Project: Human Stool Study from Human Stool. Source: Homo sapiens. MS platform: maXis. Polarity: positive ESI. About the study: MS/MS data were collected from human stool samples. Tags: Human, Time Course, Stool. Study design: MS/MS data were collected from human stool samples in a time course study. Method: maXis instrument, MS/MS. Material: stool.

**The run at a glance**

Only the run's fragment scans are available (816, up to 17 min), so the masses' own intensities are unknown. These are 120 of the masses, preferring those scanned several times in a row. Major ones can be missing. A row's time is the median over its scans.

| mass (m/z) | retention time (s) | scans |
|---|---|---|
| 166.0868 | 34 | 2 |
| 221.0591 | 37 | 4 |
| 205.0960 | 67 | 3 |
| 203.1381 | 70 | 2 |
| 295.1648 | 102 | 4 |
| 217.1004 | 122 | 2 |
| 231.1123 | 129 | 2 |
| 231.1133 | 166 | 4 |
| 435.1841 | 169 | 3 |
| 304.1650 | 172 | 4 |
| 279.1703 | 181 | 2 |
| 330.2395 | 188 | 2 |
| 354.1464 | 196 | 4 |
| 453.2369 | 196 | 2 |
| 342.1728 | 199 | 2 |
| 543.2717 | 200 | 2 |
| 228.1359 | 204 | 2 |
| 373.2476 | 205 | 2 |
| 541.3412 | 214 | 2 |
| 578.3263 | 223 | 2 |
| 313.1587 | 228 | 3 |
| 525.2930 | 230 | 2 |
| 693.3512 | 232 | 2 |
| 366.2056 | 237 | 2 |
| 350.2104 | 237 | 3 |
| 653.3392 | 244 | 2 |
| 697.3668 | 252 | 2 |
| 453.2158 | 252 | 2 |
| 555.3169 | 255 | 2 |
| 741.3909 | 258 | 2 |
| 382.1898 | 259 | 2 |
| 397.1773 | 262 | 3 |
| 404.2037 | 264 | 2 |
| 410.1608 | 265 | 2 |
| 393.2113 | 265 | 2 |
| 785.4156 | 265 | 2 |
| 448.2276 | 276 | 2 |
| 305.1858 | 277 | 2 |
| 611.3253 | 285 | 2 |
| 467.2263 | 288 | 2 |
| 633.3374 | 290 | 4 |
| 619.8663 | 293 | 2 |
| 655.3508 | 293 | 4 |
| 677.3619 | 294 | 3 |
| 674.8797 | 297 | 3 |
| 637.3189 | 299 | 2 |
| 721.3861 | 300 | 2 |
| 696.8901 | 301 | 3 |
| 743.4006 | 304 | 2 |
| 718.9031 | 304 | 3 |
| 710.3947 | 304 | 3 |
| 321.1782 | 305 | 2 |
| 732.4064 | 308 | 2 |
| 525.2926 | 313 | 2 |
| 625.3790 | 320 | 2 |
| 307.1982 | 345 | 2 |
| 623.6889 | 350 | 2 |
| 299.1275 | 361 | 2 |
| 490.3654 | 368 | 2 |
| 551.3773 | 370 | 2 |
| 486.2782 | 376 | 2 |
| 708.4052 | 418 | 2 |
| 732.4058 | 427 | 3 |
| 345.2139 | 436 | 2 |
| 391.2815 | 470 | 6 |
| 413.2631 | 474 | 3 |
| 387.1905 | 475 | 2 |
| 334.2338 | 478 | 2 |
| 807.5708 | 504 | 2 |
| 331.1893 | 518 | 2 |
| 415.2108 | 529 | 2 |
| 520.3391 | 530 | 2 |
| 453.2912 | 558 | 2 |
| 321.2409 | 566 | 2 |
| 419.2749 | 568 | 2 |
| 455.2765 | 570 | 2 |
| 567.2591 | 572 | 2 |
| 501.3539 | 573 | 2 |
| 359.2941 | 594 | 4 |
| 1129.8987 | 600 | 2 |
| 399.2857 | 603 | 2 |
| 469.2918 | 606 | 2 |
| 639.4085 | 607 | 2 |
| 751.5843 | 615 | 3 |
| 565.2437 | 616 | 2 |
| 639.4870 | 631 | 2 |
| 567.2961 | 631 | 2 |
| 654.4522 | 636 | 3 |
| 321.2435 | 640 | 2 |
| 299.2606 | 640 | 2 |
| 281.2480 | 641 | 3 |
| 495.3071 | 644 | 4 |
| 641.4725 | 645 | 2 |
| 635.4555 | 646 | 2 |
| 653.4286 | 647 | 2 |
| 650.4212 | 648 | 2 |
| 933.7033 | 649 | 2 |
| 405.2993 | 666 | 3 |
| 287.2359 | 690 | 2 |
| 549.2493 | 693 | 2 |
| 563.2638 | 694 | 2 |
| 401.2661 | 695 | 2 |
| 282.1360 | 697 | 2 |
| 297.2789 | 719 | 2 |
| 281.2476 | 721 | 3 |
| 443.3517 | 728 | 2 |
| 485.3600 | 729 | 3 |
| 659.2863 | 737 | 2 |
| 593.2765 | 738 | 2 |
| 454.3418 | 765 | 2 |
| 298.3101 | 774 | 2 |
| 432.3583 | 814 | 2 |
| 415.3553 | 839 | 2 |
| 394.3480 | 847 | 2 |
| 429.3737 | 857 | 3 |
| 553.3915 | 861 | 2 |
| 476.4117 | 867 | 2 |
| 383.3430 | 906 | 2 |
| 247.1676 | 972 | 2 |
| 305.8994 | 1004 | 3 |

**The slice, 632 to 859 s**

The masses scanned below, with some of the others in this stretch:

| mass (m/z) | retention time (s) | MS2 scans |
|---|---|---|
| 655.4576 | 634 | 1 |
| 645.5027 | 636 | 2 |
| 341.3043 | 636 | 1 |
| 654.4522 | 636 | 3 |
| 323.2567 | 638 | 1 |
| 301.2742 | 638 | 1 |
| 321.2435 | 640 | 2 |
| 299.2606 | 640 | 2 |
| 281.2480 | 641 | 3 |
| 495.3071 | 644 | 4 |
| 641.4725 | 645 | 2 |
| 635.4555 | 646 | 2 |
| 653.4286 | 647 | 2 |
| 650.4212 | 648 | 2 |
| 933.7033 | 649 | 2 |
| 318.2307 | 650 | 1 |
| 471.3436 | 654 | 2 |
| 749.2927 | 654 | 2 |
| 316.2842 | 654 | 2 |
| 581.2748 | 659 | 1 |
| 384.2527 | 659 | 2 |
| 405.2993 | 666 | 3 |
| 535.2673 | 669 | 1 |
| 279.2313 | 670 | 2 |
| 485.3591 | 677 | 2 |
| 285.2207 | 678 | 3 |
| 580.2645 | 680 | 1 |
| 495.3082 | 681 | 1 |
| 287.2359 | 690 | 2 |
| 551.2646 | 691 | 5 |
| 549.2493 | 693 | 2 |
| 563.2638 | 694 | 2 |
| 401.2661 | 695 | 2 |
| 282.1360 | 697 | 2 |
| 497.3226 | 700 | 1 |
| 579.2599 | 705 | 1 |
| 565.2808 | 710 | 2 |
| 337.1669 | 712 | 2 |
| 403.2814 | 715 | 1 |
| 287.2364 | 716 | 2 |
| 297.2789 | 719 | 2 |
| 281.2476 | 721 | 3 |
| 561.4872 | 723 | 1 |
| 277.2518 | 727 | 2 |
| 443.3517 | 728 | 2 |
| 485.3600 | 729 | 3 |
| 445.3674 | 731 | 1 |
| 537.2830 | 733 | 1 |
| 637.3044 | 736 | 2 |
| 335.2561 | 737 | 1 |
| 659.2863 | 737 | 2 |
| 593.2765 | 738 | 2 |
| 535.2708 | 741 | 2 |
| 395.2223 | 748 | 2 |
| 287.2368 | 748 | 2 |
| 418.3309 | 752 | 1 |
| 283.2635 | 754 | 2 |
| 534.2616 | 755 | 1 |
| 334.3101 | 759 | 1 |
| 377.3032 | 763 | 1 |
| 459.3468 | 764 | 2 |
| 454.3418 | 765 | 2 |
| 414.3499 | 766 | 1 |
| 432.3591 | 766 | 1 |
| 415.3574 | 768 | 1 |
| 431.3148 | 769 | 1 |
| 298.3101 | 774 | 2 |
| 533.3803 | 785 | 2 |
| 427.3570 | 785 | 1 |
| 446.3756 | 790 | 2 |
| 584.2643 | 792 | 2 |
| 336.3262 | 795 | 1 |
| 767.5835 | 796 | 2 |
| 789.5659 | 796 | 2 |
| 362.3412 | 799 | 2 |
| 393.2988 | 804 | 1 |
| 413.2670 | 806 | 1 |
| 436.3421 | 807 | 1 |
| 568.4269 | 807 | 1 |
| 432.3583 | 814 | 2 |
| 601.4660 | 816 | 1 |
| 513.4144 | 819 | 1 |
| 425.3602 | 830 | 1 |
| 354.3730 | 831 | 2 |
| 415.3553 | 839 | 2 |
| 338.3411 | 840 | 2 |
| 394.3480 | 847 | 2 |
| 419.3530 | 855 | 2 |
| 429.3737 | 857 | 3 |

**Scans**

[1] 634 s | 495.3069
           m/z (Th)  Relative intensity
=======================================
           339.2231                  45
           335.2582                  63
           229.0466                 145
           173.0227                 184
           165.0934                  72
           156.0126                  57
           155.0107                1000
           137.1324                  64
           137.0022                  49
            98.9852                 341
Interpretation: Best ion formula, uncertain: C24H48O8P+. Confidence 0.88.
Peaks:
98.9852 = H4O4P+
137.1324 = C10H17+
155.0107 = C3H8O5P+
229.0466 = C6H14O7P+
335.2582 = C21H35O3+

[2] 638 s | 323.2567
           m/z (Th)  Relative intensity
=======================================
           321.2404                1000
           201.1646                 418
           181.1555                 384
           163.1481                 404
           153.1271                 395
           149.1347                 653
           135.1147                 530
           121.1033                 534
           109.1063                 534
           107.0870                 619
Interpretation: Best ion formula, uncertain: C20H35O3+.

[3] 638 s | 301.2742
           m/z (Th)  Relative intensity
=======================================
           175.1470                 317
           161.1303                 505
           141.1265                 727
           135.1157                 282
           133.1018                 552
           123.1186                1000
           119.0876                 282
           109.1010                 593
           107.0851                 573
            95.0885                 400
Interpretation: Ranked ion formulas (unconfirmed): C18H37O3+, score 0.57. The first would be C18H36O3 as [M+H]+. Assuming C18H37O3+: assigned ions: 141.1265 C9H17O+, 135.1157 C10H15+, 133.1018 C10H13+, 123.1186 C9H15+, 109.1010 C8H13+, 107.0851 C8H11+.

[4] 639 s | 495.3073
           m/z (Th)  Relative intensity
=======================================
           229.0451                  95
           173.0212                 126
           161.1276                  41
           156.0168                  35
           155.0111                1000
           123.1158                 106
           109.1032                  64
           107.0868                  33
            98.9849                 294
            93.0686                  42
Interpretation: C24H48O8P+; most likely C24H47O8P as [M+H]+. No structure assigned. Confidence 0.92. Likely class: Glycerophospholipids.
Peaks:
93.0686 = C7H9+
98.9849 = H4O4P+
123.1158 = C9H15+
173.0212 = C3H10O6P+
229.0451 = C6H14O7P+

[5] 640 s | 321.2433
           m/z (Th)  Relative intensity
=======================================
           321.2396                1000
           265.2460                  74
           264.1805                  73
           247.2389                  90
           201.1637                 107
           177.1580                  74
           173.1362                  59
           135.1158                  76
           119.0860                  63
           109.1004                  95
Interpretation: Best ion formula, uncertain: C18H34NaO3+. Another ion of the same compound would help confirm this.

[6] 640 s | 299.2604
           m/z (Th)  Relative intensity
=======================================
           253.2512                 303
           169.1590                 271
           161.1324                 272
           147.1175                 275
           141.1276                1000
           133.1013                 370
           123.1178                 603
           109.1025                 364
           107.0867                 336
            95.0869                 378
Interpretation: Tentatively 10-Oxooctadecanoic acid, CCCCCCCCC(=O)CCCCCCCCC(=O)O (C18H34O3, [M+H]+). Confidence 0.63. Likely class: Fatty Acyls.
Peaks:
95.0869 = C7H11+
107.0867 = C8H11+
109.1025 = C8H13+
123.1178 = C9H15+
133.1013 = C10H13+
141.1276 = C9H17O+
147.1175 = C11H15+
161.1324 = C12H17+
169.1590 = C11H21O+
253.2512 = C17H33O+ loss of CH2O2
Structure candidates for C18H34O3 [M+H]+, most likely first:
10-Oxooctadecanoic acid, CCCCCCCCC(=O)CCCCCCCCC(=O)O: 0.63
FA 18:1+1O, CCCCCCCCC1OC1CCCCCCCC(=O)O: 0.04
not listed: 0.33

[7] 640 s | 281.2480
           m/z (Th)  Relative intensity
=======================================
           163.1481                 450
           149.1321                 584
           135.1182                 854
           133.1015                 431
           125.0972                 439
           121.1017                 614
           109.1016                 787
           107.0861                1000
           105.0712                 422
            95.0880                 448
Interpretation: Elutes with scan 6, and together they fit one molecule, C18H34O3, as [M+H]+ there and [M+H-H2O]+ here. The ion is then C18H33O2+.
Peaks:
105.0712 = C8H9+
107.0861 = C8H11+
109.1016 = C8H13+
121.1017 = C9H13+
125.0972 = C8H13O+
133.1015 = C10H13+
135.1182 = C10H15+
149.1321 = C11H17+
163.1481 = C12H19+

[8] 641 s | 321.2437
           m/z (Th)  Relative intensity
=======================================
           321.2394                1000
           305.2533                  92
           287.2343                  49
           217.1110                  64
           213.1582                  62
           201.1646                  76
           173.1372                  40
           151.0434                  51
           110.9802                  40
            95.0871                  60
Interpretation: Appears at about the same time as scan 6, and the two masses fit one molecule, C18H34O3, as [M+H]+ there and [M+Na]+ here. From this scan alone: Composition C20H33O3+; not identified further. This scan alone may not settle the call.

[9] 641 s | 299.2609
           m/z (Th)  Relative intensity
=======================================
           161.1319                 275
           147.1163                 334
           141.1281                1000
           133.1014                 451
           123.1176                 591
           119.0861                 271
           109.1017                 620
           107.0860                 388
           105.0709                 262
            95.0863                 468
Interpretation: Tentatively 10-Oxooctadecanoic acid, CCCCCCCCC(=O)CCCCCCCCC(=O)O (C18H34O3, [M+H]+). This scan alone may not settle the call. Confidence 0.57.
Peaks:
95.0863 = C7H11+
105.0709 = C8H9+
107.0860 = C8H11+
109.1017 = C8H13+
119.0861 = C9H11+
123.1176 = C9H15+
133.1014 = C10H13+
141.1281 = C9H17O+
147.1163 = C11H15+
161.1319 = C12H17+
Structure candidates for C18H34O3 [M+H]+, most likely first:
10-Oxooctadecanoic acid, CCCCCCCCC(=O)CCCCCCCCC(=O)O: 0.57
FA 18:1+1O, CCCCCCCCC1OC1CCCCCCCC(=O)O: 0.03
not listed: 0.40

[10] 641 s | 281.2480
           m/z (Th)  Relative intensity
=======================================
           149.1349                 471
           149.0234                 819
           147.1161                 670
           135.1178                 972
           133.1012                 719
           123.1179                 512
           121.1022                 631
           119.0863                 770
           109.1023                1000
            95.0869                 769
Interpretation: Comes out with scan 6, and together they fit one molecule, C18H34O3, as [M+H]+ there and [M+H-H2O]+ here. That would make the ion C18H33O2+.
Peaks:
95.0869 = C7H11+
109.1023 = C8H13+
119.0863 = C9H11+
121.1022 = C9H13+
123.1179 = C9H15+
133.1012 = C10H13+
135.1178 = C10H15+
147.1161 = C11H15+

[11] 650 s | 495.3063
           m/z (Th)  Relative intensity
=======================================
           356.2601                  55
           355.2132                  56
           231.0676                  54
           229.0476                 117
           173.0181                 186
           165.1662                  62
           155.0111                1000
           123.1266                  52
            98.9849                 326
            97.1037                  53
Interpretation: Best ion formula, uncertain: C24H48O8P+. Confidence 0.53.
Peaks:
98.9849 = H4O4P+

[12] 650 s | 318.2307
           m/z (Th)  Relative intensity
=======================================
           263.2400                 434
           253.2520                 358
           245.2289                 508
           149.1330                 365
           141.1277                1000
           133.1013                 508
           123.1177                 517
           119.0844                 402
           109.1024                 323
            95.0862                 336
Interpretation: Fragments with one fitting formula: 123.1177 C9H15+, 109.1024 C8H13+, 95.0862 C7H11+.

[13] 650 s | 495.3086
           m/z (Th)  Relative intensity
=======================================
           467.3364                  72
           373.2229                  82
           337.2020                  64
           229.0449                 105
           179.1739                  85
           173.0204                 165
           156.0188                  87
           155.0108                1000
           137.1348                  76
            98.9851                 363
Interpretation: C24H48O8P+; most likely C24H47O8P as [M+H]+. No structure assigned. Confidence 0.89. Likely class: Glycerophospholipids. This scan alone may not settle the call.
Peaks:
98.9851 = H4O4P+
155.0108 = C3H8O5P+
173.0204 = C3H10O6P+
229.0449 = C6H14O7P+

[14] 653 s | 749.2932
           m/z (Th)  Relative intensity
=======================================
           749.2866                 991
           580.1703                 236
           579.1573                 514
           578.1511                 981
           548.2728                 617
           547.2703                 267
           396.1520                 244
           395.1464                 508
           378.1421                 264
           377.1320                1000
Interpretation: Tentatively CC(=CCOc1c2c(cc3occc13)OC1(C=C2)OC(CCC(C)=CCOc2c3ccoc3cc3oc(=O)ccc23)C(C)(C)O1)CCC(O)C(C)(C)O or a related isomer (C42H46O11, [M+Na]+). Confidence 0.50. Likely class: Coumarins and derivatives.
Peaks:
579.1573 = C32H28NaO9+
749.2866 = precursor
Structure candidates for C42H46O11 [M+Na]+, most likely first:
CC(=CCOc1c2c(cc3occc13)OC1(C=C2)OC(CCC(C)=CCOc2c3ccoc3cc3oc(=O)ccc23)C(C)(C)O1)CCC(O)C(C)(C)O: 0.37
Paradisin A, CC(=CCOc1c2ccoc2cc2oc(=O)ccc12)CCC(OC(C)(C)C(O)CCC(C)=CCOc1c2ccoc2cc2oc(=O)ccc12)C(C)(C)O: 0.19
CC(=CCOc1c2c(cc3ccoc13)OC1(C=C2)OC(CCC(C)=CCOc2c3ccoc3cc3oc(=O)ccc23)C(C)(C)O1)CCC(O)C(C)(C)O: 0.04
not listed: 0.40

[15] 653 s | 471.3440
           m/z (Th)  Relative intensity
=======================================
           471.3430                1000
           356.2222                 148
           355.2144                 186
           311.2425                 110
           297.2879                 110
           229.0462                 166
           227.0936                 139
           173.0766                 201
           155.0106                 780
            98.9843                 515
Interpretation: Best ion formula, uncertain: C28H48NaO4+. Another ion of the same compound would help confirm this.

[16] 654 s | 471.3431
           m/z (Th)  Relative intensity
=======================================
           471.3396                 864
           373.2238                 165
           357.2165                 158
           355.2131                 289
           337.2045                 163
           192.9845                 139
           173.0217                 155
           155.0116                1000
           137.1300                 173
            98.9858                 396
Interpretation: Best ion formula, uncertain: C28H48NaO4+. Another ion of the same compound would help confirm this.

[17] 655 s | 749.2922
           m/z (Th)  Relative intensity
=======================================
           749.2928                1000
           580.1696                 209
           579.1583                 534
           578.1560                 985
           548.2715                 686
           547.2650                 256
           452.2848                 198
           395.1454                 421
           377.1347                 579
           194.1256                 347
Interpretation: C42H46NaO11+; most likely C42H46O11 as [M+Na]+. No structure assigned. Confidence 0.75. Likely class: Coumarins and derivatives.
Structure candidates for C42H46O11 [M+Na]+, most likely first:
CC(=CCOc1c2c(cc3occc13)OC1(C=C2)OC(CCC(C)=CCOc2c3ccoc3cc3oc(=O)ccc23)C(C)(C)O1)CCC(O)C(C)(C)O: 0.37
Paradisin A, CC(=CCOc1c2ccoc2cc2oc(=O)ccc12)CCC(OC(C)(C)C(O)CCC(C)=CCOc1c2ccoc2cc2oc(=O)ccc12)C(C)(C)O: 0.19
CC(=CCOc1c2c(cc3ccoc13)OC1(C=C2)OC(CCC(C)=CCOc2c3ccoc3cc3oc(=O)ccc23)C(C)(C)O1)CCC(O)C(C)(C)O: 0.04
not listed: 0.40

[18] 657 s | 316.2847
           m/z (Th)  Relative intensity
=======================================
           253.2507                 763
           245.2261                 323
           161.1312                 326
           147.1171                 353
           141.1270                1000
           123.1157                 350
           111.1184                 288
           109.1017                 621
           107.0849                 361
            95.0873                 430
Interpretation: Best ion formula, uncertain: C18H38NO3+. Confidence 0.66.
Peaks:
95.0873 = C7H11+
107.0849 = C8H11+
109.1017 = C8H13+
111.1184 = C8H15+
123.1157 = C9H15+
141.1270 = C9H17O+
147.1171 = C11H15+
161.1312 = C12H17+
245.2261 = C18H29+
253.2507 = C17H33O+ loss of CH5NO2

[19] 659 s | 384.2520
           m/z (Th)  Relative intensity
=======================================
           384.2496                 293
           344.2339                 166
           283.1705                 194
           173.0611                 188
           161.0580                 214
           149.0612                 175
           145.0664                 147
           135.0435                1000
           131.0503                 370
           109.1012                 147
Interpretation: Tentatively guineensine, CC(C)CNC(=O)C=CC=CCCCCCCC=Cc1ccc2c(c1)OCO2 or a related isomer (C24H33NO3, [M+H]+). Confidence 0.68. Likely class: Benzodioxoles.
Peaks:
109.1012 = C8H13+
131.0503 = C9H7O+
135.0435 = C8H7O2+
145.0664 = C10H9O+
149.0612 = C9H9O2+
161.0580 = C10H9O2+
173.0611 = C11H9O2+
283.1705 = C19H23O2+
384.2496 = precursor
Structure candidates for C24H33NO3 [M+H]+, most likely first:
guineensine, CC(C)CNC(=O)C=CC=CCCCCCCC=Cc1ccc2c(c1)OCO2: 0.36
not listed: 0.64

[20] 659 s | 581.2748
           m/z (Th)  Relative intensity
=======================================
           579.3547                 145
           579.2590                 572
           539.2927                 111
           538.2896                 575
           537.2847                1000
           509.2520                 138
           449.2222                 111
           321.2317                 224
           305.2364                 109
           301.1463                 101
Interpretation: C34H37N4O5+; most likely C34H36N4O5 as [M+H]+. No structure assigned. This scan alone may not settle the call. Confidence 0.73.
Peaks:
509.2520 = C31H33N4O3+ loss of C3H4O2
537.2847 = C33H37N4O3+ loss of CO2
Structure candidates for C34H36N4O5 [M+H]+, most likely first:
C=Cc1c2[nH]c(c1C)C=C1NC(=C3c4[nH]c(c(C)c4C(=O)C3C(=O)O)C=c3[nH]c(c(C)c3CC)=C2)C(CCC(=O)O)C1C: 0.32
C=Cc1c(C)c2cc3nc(c(CC(=O)O)c4[nH]c(cc5nc(cc1[nH]2)C(C)=C5CC)c(C)c4C(=O)O)C(CCC=O)C3C: 0.06
CCC1=C(C)c2cc3nc(cc4[nH]c(c5c6[nH]c(cc1n2)c(C)c6C(=O)OC5=O)C(CCC(=O)O)C4C)C(C)=C3C(C)C: 0.05
not listed: 0.57

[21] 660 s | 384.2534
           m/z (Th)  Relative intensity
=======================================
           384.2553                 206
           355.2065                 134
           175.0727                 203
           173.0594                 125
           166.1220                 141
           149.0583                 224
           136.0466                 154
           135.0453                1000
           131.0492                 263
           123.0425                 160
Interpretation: [M+H]+ of C24H33NO3; probably guineensine, CC(C)CNC(=O)C=CC=CCCCCCCC=Cc1ccc2c(c1)OCO2 or a near isomer. Confidence 0.88. Likely class: Benzodioxoles.
Peaks:
123.0425 = C7H7O2+
131.0492 = C9H7O+
135.0453 = C8H7O2+
149.0583 = C9H9O2+
166.1220 = C10H16NO+
173.0594 = C11H9O2+
384.2553 = precursor
Structure candidates for C24H33NO3 [M+H]+, most likely first:
guineensine, CC(C)CNC(=O)C=CC=CCCCCCCC=Cc1ccc2c(c1)OCO2: 0.26
CC(C)CCNC(=O)C=CC=CCCCCCC=Cc1ccc2c(c1)OCO2: 0.03
not listed: 0.71

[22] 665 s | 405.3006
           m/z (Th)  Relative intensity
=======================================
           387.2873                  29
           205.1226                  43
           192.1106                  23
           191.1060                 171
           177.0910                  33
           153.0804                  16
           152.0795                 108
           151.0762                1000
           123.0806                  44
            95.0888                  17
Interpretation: [M+H]+ of C25H40O4; probably 11'-Carboxy-gamma-chromanol, Cc1c(O)cc2c(c1C)OC(C)(CCCC(C)CCCC(C)CCC(=O)O)CC2 or a near isomer. Confidence 0.71. Likely class: Prenol lipids.
Peaks:
123.0806 = C8H11O+
151.0762 = C9H11O2+
191.1060 = C12H15O2+
205.1226 = C13H17O2+

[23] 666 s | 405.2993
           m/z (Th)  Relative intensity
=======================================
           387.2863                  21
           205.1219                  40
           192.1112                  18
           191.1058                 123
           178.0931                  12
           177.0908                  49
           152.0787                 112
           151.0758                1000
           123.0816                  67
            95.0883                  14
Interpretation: [M+H]+ of C25H40O4; probably 11'-Carboxy-gamma-chromanol, Cc1c(O)cc2c(c1C)OC(C)(CCCC(C)CCCC(C)CCC(=O)O)CC2 or a near isomer. Confidence 0.71. Likely class: Prenol lipids.
Peaks:
123.0816 = C8H11O+
151.0758 = C9H11O2+
177.0908 = C11H13O2+
191.1058 = C12H15O2+
205.1219 = C13H17O2+

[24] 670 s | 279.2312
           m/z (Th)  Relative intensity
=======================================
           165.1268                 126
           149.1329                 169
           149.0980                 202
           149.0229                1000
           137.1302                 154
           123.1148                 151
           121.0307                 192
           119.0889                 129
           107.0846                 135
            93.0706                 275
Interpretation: Composition C18H31O2+; not identified further. This scan alone may not settle the call. Much of the strong signal is not assigned to this ion.

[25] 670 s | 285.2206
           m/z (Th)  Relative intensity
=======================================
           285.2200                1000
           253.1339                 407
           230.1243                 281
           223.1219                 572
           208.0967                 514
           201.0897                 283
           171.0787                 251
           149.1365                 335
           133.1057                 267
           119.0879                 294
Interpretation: Best ion formula, uncertain: C20H29O+. This scan alone may not settle the call. Much of the strong signal is not assigned to this ion.

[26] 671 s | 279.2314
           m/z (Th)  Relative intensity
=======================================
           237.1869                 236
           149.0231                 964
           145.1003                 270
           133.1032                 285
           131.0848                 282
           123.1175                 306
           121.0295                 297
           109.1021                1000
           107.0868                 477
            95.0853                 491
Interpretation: Composition C18H31O2+; not identified further.

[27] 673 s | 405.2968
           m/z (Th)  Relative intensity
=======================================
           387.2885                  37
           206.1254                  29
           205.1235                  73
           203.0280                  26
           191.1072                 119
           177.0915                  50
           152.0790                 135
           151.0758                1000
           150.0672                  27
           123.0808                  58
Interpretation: Tentatively 11'-Carboxy-gamma-chromanol, Cc1c(O)cc2c(c1C)OC(C)(CCCC(C)CCCC(C)CCC(=O)O)CC2 or a related isomer (C25H40O4, [M+H]+). Confidence 0.68.
Peaks:
123.0808 = C8H11O+
151.0758 = C9H11O2+
177.0915 = C11H13O2+
191.1072 = C12H15O2+
205.1235 = C13H17O2+

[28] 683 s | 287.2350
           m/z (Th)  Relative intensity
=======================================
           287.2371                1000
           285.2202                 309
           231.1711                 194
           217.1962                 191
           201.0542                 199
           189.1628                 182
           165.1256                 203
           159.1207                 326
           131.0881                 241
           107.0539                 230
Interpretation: Best ion formula, uncertain: C20H31O+. This scan alone may not settle the call. Much of the strong signal is not assigned to this ion.

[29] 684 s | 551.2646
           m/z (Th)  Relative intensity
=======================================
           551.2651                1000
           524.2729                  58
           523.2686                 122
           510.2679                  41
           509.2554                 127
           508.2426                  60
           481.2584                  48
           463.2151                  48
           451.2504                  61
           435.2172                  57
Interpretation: Ranked ion formulas (unconfirmed): C33H35N4O4+, score 0.12. Precursor loses CO to 523.2686, C2H2O to 509.2554.

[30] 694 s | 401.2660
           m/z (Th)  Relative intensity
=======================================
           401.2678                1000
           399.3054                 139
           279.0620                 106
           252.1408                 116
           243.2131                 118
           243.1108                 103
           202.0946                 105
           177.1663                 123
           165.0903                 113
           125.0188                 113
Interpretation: Best ion formula, uncertain: C23H38NaO4+. Another ion of the same compound would help confirm this.

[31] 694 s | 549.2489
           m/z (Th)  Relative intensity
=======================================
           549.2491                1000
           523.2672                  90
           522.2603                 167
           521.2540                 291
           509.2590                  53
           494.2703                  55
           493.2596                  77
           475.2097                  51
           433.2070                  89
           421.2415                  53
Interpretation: Precursor loses CO to 521.2540.

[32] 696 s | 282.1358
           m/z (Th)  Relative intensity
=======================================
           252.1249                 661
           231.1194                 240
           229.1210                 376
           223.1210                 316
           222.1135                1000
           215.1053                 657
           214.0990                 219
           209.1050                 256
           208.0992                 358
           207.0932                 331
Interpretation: Precursor loses CH2O to 252.1249, C2H4O2 to 222.1135.

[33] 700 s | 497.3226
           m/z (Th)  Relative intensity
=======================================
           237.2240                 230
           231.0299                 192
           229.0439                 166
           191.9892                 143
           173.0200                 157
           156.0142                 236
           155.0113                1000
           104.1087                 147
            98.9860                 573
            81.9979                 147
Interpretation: Fragments with one fitting formula: 104.1087 C5H14NO+.

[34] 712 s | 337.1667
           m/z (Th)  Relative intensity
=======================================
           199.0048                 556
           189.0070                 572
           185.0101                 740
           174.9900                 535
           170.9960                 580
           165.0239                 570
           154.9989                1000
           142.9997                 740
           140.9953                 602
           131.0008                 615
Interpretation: Reads as metal adduct ion. This scan alone may not settle the call. Confidence 0.62.

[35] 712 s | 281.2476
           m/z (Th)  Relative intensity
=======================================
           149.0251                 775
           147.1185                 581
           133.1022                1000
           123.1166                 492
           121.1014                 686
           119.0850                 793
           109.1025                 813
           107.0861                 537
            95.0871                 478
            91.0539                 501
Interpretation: Composition C18H33O2+; not identified further. Confidence 1.00. Likely class: Fatty Acyls.
Peaks:
91.0539 = C7H7+
95.0871 = C7H11+
107.0861 = C8H11+
109.1025 = C8H13+
119.0850 = C9H11+
121.1014 = C9H13+
123.1166 = C9H15+
133.1022 = C10H13+
147.1185 = C11H15+

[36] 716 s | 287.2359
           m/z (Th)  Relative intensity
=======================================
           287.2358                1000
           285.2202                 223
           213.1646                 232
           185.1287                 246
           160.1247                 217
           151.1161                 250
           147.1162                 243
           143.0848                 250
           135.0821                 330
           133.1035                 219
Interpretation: Best ion formula, uncertain: C20H31O+.

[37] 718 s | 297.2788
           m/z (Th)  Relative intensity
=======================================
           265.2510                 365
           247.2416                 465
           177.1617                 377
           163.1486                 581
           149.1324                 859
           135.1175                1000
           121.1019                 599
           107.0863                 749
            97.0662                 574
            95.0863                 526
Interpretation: Tentatively the lipid FA 18:1 methyl ester (C19H36O2, [M+H]+). Confidence 0.56.
Peaks:
95.0863 = C7H11+
97.0662 = C6H9O+
107.0863 = C8H11+
121.1019 = C9H13+
135.1175 = C10H15+
149.1324 = C11H17+
163.1486 = C12H19+
247.2416 = C18H31+
265.2510 = C18H33O+ loss of CH4O

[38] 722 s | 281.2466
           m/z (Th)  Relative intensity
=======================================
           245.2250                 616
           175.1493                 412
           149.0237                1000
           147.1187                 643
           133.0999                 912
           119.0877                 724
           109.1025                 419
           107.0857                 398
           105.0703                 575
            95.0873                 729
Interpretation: Composition C18H33O2+; not identified further. Confidence 0.99.
Peaks:
95.0873 = C7H11+
105.0703 = C8H9+
107.0857 = C8H11+
109.1025 = C8H13+
133.0999 = C10H13+
147.1187 = C11H15+
245.2250 = C18H29+ loss of 2 H2O

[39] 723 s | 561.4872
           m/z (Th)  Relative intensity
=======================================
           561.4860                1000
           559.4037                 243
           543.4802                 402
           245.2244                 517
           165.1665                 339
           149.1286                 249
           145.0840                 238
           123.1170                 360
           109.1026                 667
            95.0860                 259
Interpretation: Best ion formula, uncertain: C36H65O4+.

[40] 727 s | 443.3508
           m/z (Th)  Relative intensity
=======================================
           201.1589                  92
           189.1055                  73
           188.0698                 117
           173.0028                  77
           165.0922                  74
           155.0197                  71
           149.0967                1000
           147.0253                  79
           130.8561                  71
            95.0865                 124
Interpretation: Best ion formula, uncertain: C29H47O3+. Confidence 0.84.
Peaks:
95.0865 = C7H11+
149.0967 = C10H13O+
165.0922 = C10H13O2+

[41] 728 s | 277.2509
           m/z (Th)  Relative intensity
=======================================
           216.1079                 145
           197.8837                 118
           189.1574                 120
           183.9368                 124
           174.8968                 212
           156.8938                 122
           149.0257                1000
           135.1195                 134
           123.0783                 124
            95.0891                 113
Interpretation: Best ion formula, uncertain: C19H33O+. This scan alone may not settle the call. Much of the strong signal is not assigned to this ion.

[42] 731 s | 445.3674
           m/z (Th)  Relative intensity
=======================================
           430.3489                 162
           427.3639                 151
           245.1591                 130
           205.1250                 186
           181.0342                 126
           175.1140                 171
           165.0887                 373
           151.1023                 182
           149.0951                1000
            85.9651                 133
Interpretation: Best ion formula, uncertain: C29H49O3+. Much of the strong signal is not assigned to this ion.

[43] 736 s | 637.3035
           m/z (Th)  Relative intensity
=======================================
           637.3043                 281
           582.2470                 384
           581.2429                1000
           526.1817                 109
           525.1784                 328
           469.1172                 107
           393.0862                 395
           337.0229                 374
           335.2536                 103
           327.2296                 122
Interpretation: Best ion formula, uncertain: C33H51O8P2+. Confidence 0.58.
Peaks:
393.0862 = C15H23O8P2+
469.1172 = C21H27O8P2+
525.1784 = C25H35O8P2+
581.2429 = C29H43O8P2+ loss of C4H8
637.3043 = precursor
Structure candidates for C33H50O8P2 [M+H]+, most likely first:
CC(C)(C)c1ccc(OP2(=O)OCC3(CO2)COP(=O)(Oc2ccc(C(C)(C)C)cc2C(C)(C)C)OC3)c(C(C)(C)C)c1: 0.47
not listed: 0.53

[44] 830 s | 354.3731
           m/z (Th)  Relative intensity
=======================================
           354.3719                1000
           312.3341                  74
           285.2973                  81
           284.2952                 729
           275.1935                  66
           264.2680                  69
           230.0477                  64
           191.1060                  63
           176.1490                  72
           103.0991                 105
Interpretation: Composition C23H48NO+; not identified further. Confidence 0.92.
Peaks:
284.2952 = C18H38NO+ loss of C5H10
354.3719 = precursor

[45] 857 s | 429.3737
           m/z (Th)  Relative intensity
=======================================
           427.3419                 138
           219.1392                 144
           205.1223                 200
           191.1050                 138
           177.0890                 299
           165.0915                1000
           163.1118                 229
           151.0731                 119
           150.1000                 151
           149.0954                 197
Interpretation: Composition C29H49O2+; not identified further. Confidence 0.93.
Peaks:
149.0954 = C10H13O+
163.1118 = C11H15O+
165.0915 = C10H13O2+
177.0890 = C11H13O2+
191.1050 = C12H15O2+
205.1223 = C13H17O2+
219.1392 = C14H19O2+

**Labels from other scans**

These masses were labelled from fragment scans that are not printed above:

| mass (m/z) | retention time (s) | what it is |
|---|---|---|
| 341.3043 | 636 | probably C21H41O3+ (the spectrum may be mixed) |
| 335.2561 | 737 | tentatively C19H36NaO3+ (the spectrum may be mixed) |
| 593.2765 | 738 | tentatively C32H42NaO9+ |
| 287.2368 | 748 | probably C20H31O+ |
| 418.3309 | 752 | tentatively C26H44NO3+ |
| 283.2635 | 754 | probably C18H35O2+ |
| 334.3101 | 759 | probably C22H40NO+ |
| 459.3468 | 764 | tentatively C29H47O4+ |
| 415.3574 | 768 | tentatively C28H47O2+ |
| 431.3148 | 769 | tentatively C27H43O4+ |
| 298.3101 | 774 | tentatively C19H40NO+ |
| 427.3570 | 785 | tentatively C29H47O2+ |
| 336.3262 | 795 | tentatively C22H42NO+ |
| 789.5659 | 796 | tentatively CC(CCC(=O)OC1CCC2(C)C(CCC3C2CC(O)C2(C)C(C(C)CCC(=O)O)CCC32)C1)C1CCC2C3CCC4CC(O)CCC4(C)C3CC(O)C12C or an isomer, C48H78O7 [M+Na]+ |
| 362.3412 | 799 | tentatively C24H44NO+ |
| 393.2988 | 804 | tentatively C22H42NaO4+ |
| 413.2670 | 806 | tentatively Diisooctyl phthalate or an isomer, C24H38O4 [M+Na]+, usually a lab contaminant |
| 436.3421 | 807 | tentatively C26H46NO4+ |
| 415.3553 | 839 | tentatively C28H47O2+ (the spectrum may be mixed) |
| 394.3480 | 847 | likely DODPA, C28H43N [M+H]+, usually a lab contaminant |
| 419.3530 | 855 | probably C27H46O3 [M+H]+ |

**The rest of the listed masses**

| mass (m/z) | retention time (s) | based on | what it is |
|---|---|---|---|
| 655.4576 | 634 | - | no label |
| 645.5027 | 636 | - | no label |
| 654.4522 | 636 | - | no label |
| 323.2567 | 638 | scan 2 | tentatively C20H35O3+ |
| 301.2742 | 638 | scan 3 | no label |
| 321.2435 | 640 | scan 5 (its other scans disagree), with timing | probably [M+Na]+ of the molecule that gives 299.2606 (tentatively 10-Oxooctadecanoic acid) |
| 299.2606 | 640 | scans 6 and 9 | tentatively 10-Oxooctadecanoic acid, C18H34O3 [M+H]+ |
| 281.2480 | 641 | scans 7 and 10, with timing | probably [M+H-H2O]+ of the molecule that gives 299.2606 (tentatively 10-Oxooctadecanoic acid) |
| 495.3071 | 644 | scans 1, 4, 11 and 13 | probably C24H47O8P [M+H]+ |
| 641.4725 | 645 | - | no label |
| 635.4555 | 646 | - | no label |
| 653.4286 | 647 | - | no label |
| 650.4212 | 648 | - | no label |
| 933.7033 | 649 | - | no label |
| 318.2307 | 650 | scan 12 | no label |
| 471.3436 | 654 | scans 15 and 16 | tentatively C28H48NaO4+ |
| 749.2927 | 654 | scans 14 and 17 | tentatively CC(=CCOc1c2c(cc3occc13)OC1(C=C2)OC(CCC(C)=CCOc2c3ccoc3cc3oc(=O)ccc23)C(C)(C)O1)CCC(O)C(C)(C)O or an isomer, C42H46O11 [M+Na]+ |
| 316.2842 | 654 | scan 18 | tentatively C18H38NO3+ |
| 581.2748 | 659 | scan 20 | probably C34H36N4O5 [M+H]+ |
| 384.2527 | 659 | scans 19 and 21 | likely guineensine or an isomer, C24H33NO3 [M+H]+ |
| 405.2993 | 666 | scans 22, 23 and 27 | likely 11'-Carboxy-gamma-chromanol or an isomer, C25H40O4 [M+H]+ |
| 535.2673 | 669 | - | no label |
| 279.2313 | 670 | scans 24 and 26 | probably C18H31O2+ (the spectrum may be mixed) |
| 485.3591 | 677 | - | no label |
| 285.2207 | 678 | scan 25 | tentatively C20H29O+ (the spectrum may be mixed) |
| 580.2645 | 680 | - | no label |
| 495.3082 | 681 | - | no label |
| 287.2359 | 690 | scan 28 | tentatively C20H31O+ (the spectrum may be mixed) |
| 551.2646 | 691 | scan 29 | no label |
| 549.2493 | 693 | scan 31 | no label |
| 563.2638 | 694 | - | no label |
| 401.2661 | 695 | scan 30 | tentatively C23H38NaO4+ |
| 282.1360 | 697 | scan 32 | no label |
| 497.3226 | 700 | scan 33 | no label |
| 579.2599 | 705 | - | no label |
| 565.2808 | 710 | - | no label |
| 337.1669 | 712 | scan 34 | probably a metal adduct ion |
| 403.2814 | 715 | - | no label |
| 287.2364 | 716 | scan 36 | tentatively C20H31O+ |
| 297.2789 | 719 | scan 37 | tentatively FA 18:1 methyl ester, C19H36O2 [M+H]+ |
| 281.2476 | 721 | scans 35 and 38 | C18H33O2+ |
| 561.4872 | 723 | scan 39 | tentatively C36H65O4+ |
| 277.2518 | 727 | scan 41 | tentatively C19H33O+ (the spectrum may be mixed) |
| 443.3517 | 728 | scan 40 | tentatively C29H47O3+ |
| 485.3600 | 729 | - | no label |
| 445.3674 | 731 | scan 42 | tentatively C29H49O3+ (the spectrum may be mixed) |
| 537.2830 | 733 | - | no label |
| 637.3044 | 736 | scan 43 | tentatively C33H51O8P2+ |
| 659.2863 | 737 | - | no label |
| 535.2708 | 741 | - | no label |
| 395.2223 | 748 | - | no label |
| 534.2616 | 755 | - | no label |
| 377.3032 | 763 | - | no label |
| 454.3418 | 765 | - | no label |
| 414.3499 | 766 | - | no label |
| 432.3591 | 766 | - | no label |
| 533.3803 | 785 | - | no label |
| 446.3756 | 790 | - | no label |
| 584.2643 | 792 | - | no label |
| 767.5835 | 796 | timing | probably [M+H]+ of the molecule that gives 789.5659 (C48H78O7) |
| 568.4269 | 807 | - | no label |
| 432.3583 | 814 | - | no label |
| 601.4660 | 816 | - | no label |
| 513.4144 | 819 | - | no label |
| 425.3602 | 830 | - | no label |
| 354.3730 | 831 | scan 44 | C23H48NO+ |
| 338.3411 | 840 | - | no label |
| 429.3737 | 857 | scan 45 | C29H49O2+ |

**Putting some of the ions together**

- At 640 s, 3 masses probably come from one molecule, tentatively 10-Oxooctadecanoic acid (C18H34O3): 299.2606 [M+H]+, 321.2435 [M+Na]+ and 281.2480 [M+H-H2O]+.
- At 796 s, 2 masses probably come from one molecule, tentatively CC(CCC(=O)OC1CCC2(C)C(CCC3C2CC(O)C2(C)C(C(C)CCC(=O)O)CCC32)C1)C1CCC2C3CCC4CC(O)CCC4(C)C3CC(O)C12C or an isomer (C48H78O7): 789.5659 [M+Na]+ and 767.5835 [M+H]+.